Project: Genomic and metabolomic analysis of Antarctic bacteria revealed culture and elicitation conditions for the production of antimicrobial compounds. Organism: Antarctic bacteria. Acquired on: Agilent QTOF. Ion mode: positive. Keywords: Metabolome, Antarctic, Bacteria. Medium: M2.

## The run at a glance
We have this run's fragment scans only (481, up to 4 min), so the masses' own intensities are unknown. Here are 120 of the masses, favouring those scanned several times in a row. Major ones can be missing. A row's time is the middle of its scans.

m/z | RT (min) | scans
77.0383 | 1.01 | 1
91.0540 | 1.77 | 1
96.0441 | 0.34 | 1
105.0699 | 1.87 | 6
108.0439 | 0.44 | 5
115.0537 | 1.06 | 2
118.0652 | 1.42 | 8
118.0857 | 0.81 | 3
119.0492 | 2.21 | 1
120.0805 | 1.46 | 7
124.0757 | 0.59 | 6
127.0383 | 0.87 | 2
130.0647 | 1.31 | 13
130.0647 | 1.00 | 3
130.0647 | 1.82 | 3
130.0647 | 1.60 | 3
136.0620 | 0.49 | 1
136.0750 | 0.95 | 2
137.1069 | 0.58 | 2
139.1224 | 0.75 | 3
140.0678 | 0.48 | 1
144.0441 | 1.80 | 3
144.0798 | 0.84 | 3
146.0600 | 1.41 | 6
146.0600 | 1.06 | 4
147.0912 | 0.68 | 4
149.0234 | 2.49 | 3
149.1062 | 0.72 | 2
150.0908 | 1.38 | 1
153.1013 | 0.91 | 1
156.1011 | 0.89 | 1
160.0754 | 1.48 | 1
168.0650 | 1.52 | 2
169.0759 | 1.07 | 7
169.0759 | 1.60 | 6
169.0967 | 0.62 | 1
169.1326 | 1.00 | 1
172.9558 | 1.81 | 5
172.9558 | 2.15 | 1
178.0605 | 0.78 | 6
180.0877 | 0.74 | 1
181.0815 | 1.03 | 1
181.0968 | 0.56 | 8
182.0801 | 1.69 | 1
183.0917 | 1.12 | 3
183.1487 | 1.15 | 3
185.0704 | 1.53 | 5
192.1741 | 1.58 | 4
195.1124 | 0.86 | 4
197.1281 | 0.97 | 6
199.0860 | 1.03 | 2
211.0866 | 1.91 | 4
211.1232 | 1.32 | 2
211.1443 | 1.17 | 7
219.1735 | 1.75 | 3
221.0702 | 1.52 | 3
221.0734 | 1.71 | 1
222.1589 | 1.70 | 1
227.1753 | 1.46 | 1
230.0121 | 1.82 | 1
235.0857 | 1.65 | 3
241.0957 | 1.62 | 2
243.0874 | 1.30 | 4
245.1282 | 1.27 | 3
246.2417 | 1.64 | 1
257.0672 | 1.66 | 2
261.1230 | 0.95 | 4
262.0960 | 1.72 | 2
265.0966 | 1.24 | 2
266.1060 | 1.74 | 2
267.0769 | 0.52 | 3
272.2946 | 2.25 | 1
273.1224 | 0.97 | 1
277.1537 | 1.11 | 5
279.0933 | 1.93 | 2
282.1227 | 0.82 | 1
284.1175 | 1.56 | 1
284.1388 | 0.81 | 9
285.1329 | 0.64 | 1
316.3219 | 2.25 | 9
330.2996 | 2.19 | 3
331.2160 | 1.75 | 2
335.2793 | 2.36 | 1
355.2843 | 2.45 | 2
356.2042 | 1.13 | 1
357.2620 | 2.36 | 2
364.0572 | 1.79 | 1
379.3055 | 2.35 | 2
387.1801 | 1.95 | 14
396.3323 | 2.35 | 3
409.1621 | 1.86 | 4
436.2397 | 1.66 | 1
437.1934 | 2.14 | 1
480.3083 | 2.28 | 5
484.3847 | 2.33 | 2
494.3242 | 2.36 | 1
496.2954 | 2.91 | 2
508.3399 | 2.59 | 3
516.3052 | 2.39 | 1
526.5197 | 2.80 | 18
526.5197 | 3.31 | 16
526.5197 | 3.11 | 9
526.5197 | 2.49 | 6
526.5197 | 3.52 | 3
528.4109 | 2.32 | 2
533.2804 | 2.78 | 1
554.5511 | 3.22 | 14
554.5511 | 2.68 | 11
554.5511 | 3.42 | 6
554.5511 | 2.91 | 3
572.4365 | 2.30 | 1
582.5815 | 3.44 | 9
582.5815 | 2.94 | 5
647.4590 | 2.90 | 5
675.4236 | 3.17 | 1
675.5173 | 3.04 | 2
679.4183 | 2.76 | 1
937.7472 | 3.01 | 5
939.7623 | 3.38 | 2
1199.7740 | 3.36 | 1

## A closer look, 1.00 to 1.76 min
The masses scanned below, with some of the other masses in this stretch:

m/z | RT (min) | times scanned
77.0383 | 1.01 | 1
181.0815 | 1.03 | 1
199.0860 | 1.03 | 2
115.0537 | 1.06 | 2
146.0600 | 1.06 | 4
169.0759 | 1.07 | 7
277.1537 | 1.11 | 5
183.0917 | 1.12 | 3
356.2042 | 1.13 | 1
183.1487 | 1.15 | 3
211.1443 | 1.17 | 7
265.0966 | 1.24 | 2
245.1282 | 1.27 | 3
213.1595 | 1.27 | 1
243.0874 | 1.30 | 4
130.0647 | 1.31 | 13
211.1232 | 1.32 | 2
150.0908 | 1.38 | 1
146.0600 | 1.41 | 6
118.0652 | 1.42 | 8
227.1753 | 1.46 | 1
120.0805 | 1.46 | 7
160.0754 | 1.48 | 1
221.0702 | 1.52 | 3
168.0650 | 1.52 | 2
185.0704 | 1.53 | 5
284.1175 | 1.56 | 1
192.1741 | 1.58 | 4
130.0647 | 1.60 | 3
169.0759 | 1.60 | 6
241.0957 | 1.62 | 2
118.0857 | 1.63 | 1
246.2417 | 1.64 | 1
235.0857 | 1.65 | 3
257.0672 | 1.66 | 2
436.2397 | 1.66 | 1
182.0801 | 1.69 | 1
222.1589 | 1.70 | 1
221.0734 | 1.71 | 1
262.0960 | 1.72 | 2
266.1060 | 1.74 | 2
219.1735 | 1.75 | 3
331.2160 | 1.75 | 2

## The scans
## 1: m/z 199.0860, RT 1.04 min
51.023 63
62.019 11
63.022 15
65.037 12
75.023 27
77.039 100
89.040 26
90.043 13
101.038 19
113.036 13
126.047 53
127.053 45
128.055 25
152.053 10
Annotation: Ion C12H11N2O+, likely [M+H]+ of C12H10N2O; structure open.
Annotated peaks:
127.053 C10H7+ loss of C2H4N2O
101.038 C8H5+ loss of C4H6N2O
89.040 C7H5+
77.039 C6H5+
65.037 C5H5+
63.022 C5H3+
51.023 C4H3+

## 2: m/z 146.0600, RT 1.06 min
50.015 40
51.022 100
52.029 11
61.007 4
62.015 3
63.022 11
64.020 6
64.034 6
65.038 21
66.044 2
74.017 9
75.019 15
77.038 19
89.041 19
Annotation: Composition C9H8NO+; not identified further.
Annotated peaks:
77.038 C6H5+ loss of C3H3NO
65.038 C5H5+ loss of C4H3NO
63.022 C5H3+ loss of C4H5NO
51.022 C4H3+ loss of C5H5NO

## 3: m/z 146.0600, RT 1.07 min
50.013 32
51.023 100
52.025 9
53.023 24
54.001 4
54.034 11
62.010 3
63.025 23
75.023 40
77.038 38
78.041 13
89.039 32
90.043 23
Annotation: Composition C9H8NO+; not identified further.
Annotated peaks:
89.039 C7H5+ loss of C2H3NO
77.038 C6H5+ loss of C3H3NO
54.034 C3H4N+ loss of C6H4O
51.023 C4H3+ loss of C5H5NO

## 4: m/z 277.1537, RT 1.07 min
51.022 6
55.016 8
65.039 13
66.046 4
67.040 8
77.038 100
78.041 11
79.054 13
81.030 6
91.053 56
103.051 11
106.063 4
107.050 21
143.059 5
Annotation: Ion C15H21N2O3+, likely [M+H]+ of C15H20N2O3; structure open.
Annotated peaks:
143.059 C9H7N2+
107.050 C7H7O+
103.051 C3H7N2O2+
91.053 C7H7+
79.054 C6H7+
77.038 C6H5+
65.039 C5H5+
51.022 C4H3+
Ranked candidates for C15H20N2O3 [M+H]+:
Cyclo(Tyr-Leu), CC(C)CC1NC(=O)C(Cc2ccc(O)cc2)NC1=O, p=0.23
not listed, p=0.77

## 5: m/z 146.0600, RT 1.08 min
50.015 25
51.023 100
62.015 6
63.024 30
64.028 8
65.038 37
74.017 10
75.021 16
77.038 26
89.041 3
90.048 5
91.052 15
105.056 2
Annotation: Composition C9H8NO+; not identified further.
Annotated peaks:
91.052 C7H7+ loss of C2HNO
77.038 C6H5+ loss of C3H3NO
65.038 C5H5+ loss of C4H3NO
63.024 C5H3+ loss of C4H5NO
51.023 C4H3+ loss of C5H5NO

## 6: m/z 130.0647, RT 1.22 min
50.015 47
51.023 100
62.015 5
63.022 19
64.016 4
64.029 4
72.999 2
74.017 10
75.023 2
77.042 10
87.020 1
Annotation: Neutral formula C9H7N ([M+H]+); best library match Quinoline, SMILES c1ccc2ncccc2c1.
Annotated peaks:
63.022 C5H3+ loss of C4H5N
51.023 C4H3+ loss of C5H5N

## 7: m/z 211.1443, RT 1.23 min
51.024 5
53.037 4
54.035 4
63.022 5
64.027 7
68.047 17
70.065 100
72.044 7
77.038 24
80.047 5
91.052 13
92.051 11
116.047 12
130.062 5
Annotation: Ion C11H19N2O2+, likely [M+H]+ of C11H18N2O2; structure open. Class: Carboxylic acids and derivatives.
Annotated peaks:
77.038 C6H5+
72.044 C3H6NO+
70.065 C4H8N+
63.022 C5H3+
51.024 C4H3+
Ranked candidates for C11H18N2O2 [M+H]+:
Cyclo(proline-leucine), CC(C)CC1NC(=O)C2CCCN2C1=O, p=0.49
not listed, p=0.51

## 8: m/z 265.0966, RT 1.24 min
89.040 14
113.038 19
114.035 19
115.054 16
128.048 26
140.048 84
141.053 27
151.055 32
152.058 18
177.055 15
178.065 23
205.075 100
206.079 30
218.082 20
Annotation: Ion C16H13N2O2+, likely [M+H]+ of C16H12N2O2; structure open.
Annotated peaks:
205.075 C14H9N2+ loss of C2H4O2
178.065 C13H8N+ loss of C3H5NO2
151.055 C12H7+
140.048 C10H6N+
128.048 C9H6N+
115.054 C9H7+
113.038 C9H5+
89.040 C7H5+
Ranked candidates for C16H12N2O2 [M+H]+:
Perlolyrine, OCc1ccc(-c2nccc3c2[nH]c2ccccc23)o1, p=0.21
2-(1H-indolizino[8,7-b]indol-2-yl)acetic acid, O=C(O)CC1=Cn2ccc3c4ccccc4nc-3c2C1, p=0.07
[2-(9H-pyrido[3,4-b]indol-1-yl)furan-3-yl]methanol, OCc1ccoc1-c1nccc2c1[nH]c1ccccc12, p=0.03
not listed, p=0.69

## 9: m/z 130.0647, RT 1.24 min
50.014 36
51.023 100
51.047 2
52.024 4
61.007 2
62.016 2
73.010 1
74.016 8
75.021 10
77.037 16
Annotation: [M+H]+ of Quinoline (C9H7N); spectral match. c1ccc2ncccc2c1.
Annotated peaks:
77.037 C6H5+ phenyl
51.023 C4H3+ loss of C5H5N

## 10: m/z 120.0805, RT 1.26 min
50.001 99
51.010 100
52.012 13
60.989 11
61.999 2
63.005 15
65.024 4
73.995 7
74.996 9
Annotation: Composition C8H10N+; not identified further.
Annotated peaks:
50.001 C3N+ loss of C5H10

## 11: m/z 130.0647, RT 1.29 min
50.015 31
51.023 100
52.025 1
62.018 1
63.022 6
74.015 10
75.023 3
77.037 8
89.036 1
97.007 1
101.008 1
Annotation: [M+H]+ of Quinoline (C9H7N); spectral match. c1ccc2ncccc2c1.
Annotated peaks:
77.037 C6H5+ phenyl
63.022 C5H3+ loss of C4H5N
51.023 C4H3+ loss of C5H5N

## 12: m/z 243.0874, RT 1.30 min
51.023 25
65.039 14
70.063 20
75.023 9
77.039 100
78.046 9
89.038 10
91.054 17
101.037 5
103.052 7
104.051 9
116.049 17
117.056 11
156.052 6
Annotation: Level 2: lumichrome | C12H10N4O2 | [M+H]+ | Cc1cc2nc3[nH]c(=O)[nH]c(=O)c3nc2cc1C.
Annotated peaks:
116.049 C8H6N+
101.037 C8H5+
91.054 C7H7+
89.038 C7H5+
77.039 C6H5+ phenyl
65.039 C5H5+
51.023 C4H3+

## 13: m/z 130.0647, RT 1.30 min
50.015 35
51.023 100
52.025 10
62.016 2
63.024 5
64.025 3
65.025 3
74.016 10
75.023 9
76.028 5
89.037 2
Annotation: [M+H]+ of Quinoline (C9H7N); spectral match. c1ccc2ncccc2c1.
Annotated peaks:
63.024 C5H3+ loss of C4H5N
51.023 C4H3+ loss of C5H5N

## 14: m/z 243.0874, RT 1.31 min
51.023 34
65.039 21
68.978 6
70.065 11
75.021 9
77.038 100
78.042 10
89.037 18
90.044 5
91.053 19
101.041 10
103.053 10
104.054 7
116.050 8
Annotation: C12H10N4O2, [M+H]+: lumichrome or an isomer (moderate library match). c12nc3cc(C)c(C)cc3nc1[nH]c(=O)[nH]c2=O.
Annotated peaks:
116.050 C8H6N+
103.053 C8H7+
91.053 C7H7+
77.038 C6H5+
65.039 C5H5+
51.023 C4H3+

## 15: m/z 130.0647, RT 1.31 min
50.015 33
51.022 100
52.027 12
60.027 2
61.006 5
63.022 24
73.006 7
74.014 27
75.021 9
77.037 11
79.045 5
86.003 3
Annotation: Level 2: Quinoline | C9H7N | [M+H]+ | c1ccc2ncccc2c1.
Annotated peaks:
77.037 C6H5+ phenyl
63.022 C5H3+ loss of C4H5N
51.022 C4H3+ loss of C5H5N

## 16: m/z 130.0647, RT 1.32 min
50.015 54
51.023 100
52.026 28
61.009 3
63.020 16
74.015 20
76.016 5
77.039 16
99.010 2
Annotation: [M+H]+ of Quinoline (C9H7N); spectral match. c1ccc2ncccc2c1.
Annotated peaks:
77.039 C6H5+ phenyl
51.023 C4H3+ loss of C5H5N

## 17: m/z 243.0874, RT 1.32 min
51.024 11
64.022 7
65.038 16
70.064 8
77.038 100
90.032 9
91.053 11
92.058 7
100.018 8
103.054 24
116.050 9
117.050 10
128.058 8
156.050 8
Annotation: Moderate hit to lumichrome, Cc1cc2nc3[nH]c(=O)[nH]c(=O)c3nc2cc1C; C12H10N4O2 as [M+H]+. The formula is firmer than the structure.
Annotated peaks:
116.050 C8H6N+
103.054 C8H7+
91.053 C7H7+
90.032 C6H4N+
77.038 C6H5+
65.038 C5H5+
51.024 C4H3+

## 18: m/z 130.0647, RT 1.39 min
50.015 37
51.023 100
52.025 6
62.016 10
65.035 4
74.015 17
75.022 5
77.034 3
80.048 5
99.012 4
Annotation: [M+H]+, C9H7N, c1ccc2ncccc2c1, Quinoline [level 2].
Annotated peaks:
51.023 C4H3+ loss of C5H5N

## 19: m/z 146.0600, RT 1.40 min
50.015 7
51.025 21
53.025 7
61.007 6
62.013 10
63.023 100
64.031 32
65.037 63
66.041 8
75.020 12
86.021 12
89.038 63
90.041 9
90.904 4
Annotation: Composition C9H8NO+; not identified further. Class: Indoles and derivatives.
Annotated peaks:
89.038 C7H5+ loss of C2H3NO
65.037 C5H5+ loss of C4H3NO
63.023 C5H3+ loss of C4H5NO

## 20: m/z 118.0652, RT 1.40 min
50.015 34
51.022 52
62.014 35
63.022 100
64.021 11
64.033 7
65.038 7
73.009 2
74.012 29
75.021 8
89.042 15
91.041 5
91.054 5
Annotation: Composition C8H8N+; not identified further. Class: Indoles and derivatives.
Annotated peaks:
91.054 C7H7+ loss of HCN
65.038 C5H5+ loss of C3H3N
63.022 C5H3+ loss of C3H5N
51.022 C4H3+ loss of C4H5N

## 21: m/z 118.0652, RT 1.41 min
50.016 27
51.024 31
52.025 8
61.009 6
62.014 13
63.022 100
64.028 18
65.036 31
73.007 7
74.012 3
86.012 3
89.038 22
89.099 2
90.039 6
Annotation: Composition C8H8N+; not identified further.
Annotated peaks:
89.038 C7H5+ loss of CH3N
63.022 C5H3+ loss of C3H5N
51.024 C4H3+ loss of C4H5N

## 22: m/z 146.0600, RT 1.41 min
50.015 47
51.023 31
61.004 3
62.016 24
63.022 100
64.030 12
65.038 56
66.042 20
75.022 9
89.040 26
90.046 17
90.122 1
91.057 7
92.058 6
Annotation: Composition C9H8NO+; not identified further.
Annotated peaks:
65.038 C5H5+ loss of C4H3NO
63.022 C5H3+ loss of C4H5NO
51.023 C4H3+ loss of C5H5NO

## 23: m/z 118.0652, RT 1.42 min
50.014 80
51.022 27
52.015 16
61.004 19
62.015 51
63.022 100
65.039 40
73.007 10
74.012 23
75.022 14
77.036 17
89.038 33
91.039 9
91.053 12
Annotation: Composition C8H8N+; not identified further. Class: Indoles and derivatives.
Annotated peaks:
91.053 C7H7+ loss of HCN
89.038 C7H5+ loss of CH3N
65.039 C5H5+ loss of C3H3N
63.022 C5H3+ loss of C3H5N
51.022 C4H3+ loss of C4H5N

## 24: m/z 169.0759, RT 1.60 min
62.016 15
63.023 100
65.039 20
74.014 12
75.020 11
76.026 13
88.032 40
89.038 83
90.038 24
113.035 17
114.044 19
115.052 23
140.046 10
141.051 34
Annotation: [M+H]+ of C11H8N2; best candidate, uncertain: Norharman, c1ccc2c(c1)[nH]c1cnccc12.
Annotated peaks:
89.038 C7H5+ loss of C4H4N2
65.039 C5H5+
63.023 C5H3+
Ranked candidates for C11H8N2 [M+H]+:
Norharman, c1ccc2c(c1)[nH]c1cnccc12, p=0.53
C1=Cc2c[nH]c3cccc(c23)C=N1, p=0.04
not listed, p=0.43

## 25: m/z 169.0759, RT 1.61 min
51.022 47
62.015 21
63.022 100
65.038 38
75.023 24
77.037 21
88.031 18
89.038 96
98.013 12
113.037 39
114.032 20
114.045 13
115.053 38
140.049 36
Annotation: [M+H]+ of C11H8N2; best candidate, uncertain: Norharman, c1ccc2c(c1)[nH]c1cnccc12.
Annotated peaks:
140.049 C10H6N+ loss of CH3N
115.053 C9H7+ loss of C2H2N2
113.037 C9H5+ loss of C2H4N2
89.038 C7H5+ loss of C4H4N2
77.037 C6H5+ loss of C5H4N2
65.038 C5H5+
63.022 C5H3+
51.022 C4H3+
Ranked candidates for C11H8N2 [M+H]+:
Norharman, c1ccc2c(c1)[nH]c1cnccc12, p=0.53
C1=Cc2c[nH]c3cccc(c23)C=N1, p=0.04
not listed, p=0.43

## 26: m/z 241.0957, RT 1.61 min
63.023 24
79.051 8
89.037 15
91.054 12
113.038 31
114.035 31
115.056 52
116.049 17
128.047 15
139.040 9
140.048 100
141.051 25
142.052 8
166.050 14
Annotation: Ion formula probably C14H13N2O2+. This scan alone may not settle the call.
Annotated peaks:
140.048 C10H6N+
116.049 C8H6N+
113.038 C9H5+
91.054 C7H7+
89.037 C7H5+
63.023 C5H3+
Ranked candidates for C14H12N2O2 [M+H]+:
CCOC(=O)c1cc2c(cn1)[nH]c1ccccc12, p=0.21
ethyl (E)-2-cyano-3-(1H-indol-3-yl)prop-2-enoate, CCOC(=O)C(C#N)=Cc1c[nH]c2ccccc12, p=0.03
not listed, p=0.76

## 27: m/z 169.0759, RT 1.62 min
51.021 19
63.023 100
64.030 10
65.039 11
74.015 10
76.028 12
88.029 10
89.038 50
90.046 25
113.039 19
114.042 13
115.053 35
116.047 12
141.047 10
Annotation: [M+H]+ of C11H8N2; best candidate, uncertain: Norharman, c1ccc2c(c1)[nH]c1cnccc12.
Annotated peaks:
115.053 C9H7+ loss of C2H2N2
113.039 C9H5+ loss of C2H4N2
89.038 C7H5+ loss of C4H4N2
65.039 C5H5+
63.023 C5H3+
51.021 C4H3+
Ranked candidates for C11H8N2 [M+H]+:
Norharman, c1ccc2c(c1)[nH]c1cnccc12, p=0.52
C1=Cc2c[nH]c3cccc(c23)C=N1, p=0.04
not listed, p=0.44

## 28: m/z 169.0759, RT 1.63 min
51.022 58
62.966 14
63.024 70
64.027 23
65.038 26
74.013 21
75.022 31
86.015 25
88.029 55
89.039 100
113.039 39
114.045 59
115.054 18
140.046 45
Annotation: [M+H]+ of C11H8N2; best candidate, uncertain: Norharman, c1ccc2c(c1)[nH]c1cnccc12.
Annotated peaks:
115.054 C9H7+ loss of C2H2N2
113.039 C9H5+ loss of C2H4N2
89.039 C7H5+ loss of C4H4N2
65.038 C5H5+
63.024 C5H3+
51.022 C4H3+
Ranked candidates for C11H8N2 [M+H]+:
Norharman, c1ccc2c(c1)[nH]c1cnccc12, p=0.52
C1=Cc2c[nH]c3cccc(c23)C=N1, p=0.04
not listed, p=0.44

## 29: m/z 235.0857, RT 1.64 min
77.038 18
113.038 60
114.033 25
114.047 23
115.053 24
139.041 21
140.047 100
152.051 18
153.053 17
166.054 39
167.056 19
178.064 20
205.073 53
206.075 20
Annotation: Ion C15H11N2O+, likely [M+H]+ of C15H10N2O; structure open.
Annotated peaks:
178.064 C13H8N+ loss of C2H3NO
140.047 C10H6N+ loss of C5H5NO
115.053 C9H7+
113.038 C9H5+
77.038 C6H5+

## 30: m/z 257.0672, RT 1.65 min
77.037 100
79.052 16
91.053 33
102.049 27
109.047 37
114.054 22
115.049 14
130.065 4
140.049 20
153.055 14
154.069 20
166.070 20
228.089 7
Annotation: Appears at about the same time as scan 29, and together they fit one molecule, C15H10N2O, as [M+H]+ there and [M+Na]+ here. So this ion is probably C15H10N2NaO+.

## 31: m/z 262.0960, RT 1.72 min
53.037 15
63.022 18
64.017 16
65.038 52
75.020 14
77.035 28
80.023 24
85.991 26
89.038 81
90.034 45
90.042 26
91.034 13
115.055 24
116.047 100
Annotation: Ion formula probably C16H12N3O+. Another ion of the same compound would help confirm this.
Annotated peaks:
115.055 C9H7+
90.034 C6H4N+
89.038 C7H5+
80.023 C3H2N3+
65.038 C5H5+
64.017 C4H2N+
63.022 C5H3+
53.037 C4H5+

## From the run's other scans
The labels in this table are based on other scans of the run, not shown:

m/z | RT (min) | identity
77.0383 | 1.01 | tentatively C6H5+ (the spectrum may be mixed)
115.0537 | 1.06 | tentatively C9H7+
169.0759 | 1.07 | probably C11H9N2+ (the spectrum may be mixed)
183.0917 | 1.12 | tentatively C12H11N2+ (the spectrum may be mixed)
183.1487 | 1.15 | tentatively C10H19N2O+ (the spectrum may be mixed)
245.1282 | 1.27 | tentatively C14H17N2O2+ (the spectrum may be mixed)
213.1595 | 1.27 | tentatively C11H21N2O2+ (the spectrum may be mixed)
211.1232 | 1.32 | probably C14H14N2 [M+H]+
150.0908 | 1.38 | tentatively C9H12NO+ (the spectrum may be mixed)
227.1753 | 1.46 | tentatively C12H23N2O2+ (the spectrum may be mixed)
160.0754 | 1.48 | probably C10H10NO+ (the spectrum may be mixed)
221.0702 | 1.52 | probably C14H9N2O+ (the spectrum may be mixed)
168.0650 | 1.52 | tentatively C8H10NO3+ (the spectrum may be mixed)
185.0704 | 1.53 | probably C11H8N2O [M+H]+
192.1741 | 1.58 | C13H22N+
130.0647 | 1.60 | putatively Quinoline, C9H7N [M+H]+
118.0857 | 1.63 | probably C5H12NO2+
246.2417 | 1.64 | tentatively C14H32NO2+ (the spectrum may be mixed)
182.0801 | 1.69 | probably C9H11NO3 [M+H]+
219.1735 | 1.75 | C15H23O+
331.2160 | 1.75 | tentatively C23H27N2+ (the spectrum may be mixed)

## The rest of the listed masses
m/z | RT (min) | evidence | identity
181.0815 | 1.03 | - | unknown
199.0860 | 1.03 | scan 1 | probably C12H10N2O [M+H]+
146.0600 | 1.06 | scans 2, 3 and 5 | C9H8NO+
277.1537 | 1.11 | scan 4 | probably C15H20N2O3 [M+H]+
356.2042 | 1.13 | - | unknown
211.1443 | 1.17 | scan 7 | probably C11H18N2O2 [M+H]+
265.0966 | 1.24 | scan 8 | probably C16H12N2O2 [M+H]+
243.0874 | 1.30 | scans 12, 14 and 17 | putatively lumichrome, C12H10N4O2 [M+H]+
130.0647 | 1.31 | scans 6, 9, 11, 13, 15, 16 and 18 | putatively Quinoline, C9H7N [M+H]+
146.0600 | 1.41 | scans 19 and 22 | C9H8NO+
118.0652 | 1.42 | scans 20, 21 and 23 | C8H8N+
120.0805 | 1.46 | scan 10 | C8H10N+
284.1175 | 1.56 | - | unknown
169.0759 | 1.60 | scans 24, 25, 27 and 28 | tentatively Norharman, C11H8N2 [M+H]+
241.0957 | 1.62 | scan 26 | tentatively C14H13N2O2+
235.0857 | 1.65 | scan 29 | probably C15H10N2O [M+H]+
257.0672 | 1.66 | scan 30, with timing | probably [M+Na]+ of the molecule that gives 235.0857 (C15H10N2O)
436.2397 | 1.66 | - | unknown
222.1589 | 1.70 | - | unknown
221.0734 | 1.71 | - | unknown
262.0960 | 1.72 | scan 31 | tentatively C16H12N3O+
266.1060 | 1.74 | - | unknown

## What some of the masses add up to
- At 1.65 min, 2 masses probably come from one molecule, C15H10N2O: 235.0857 [M+H]+ and 257.0672 [M+Na]+.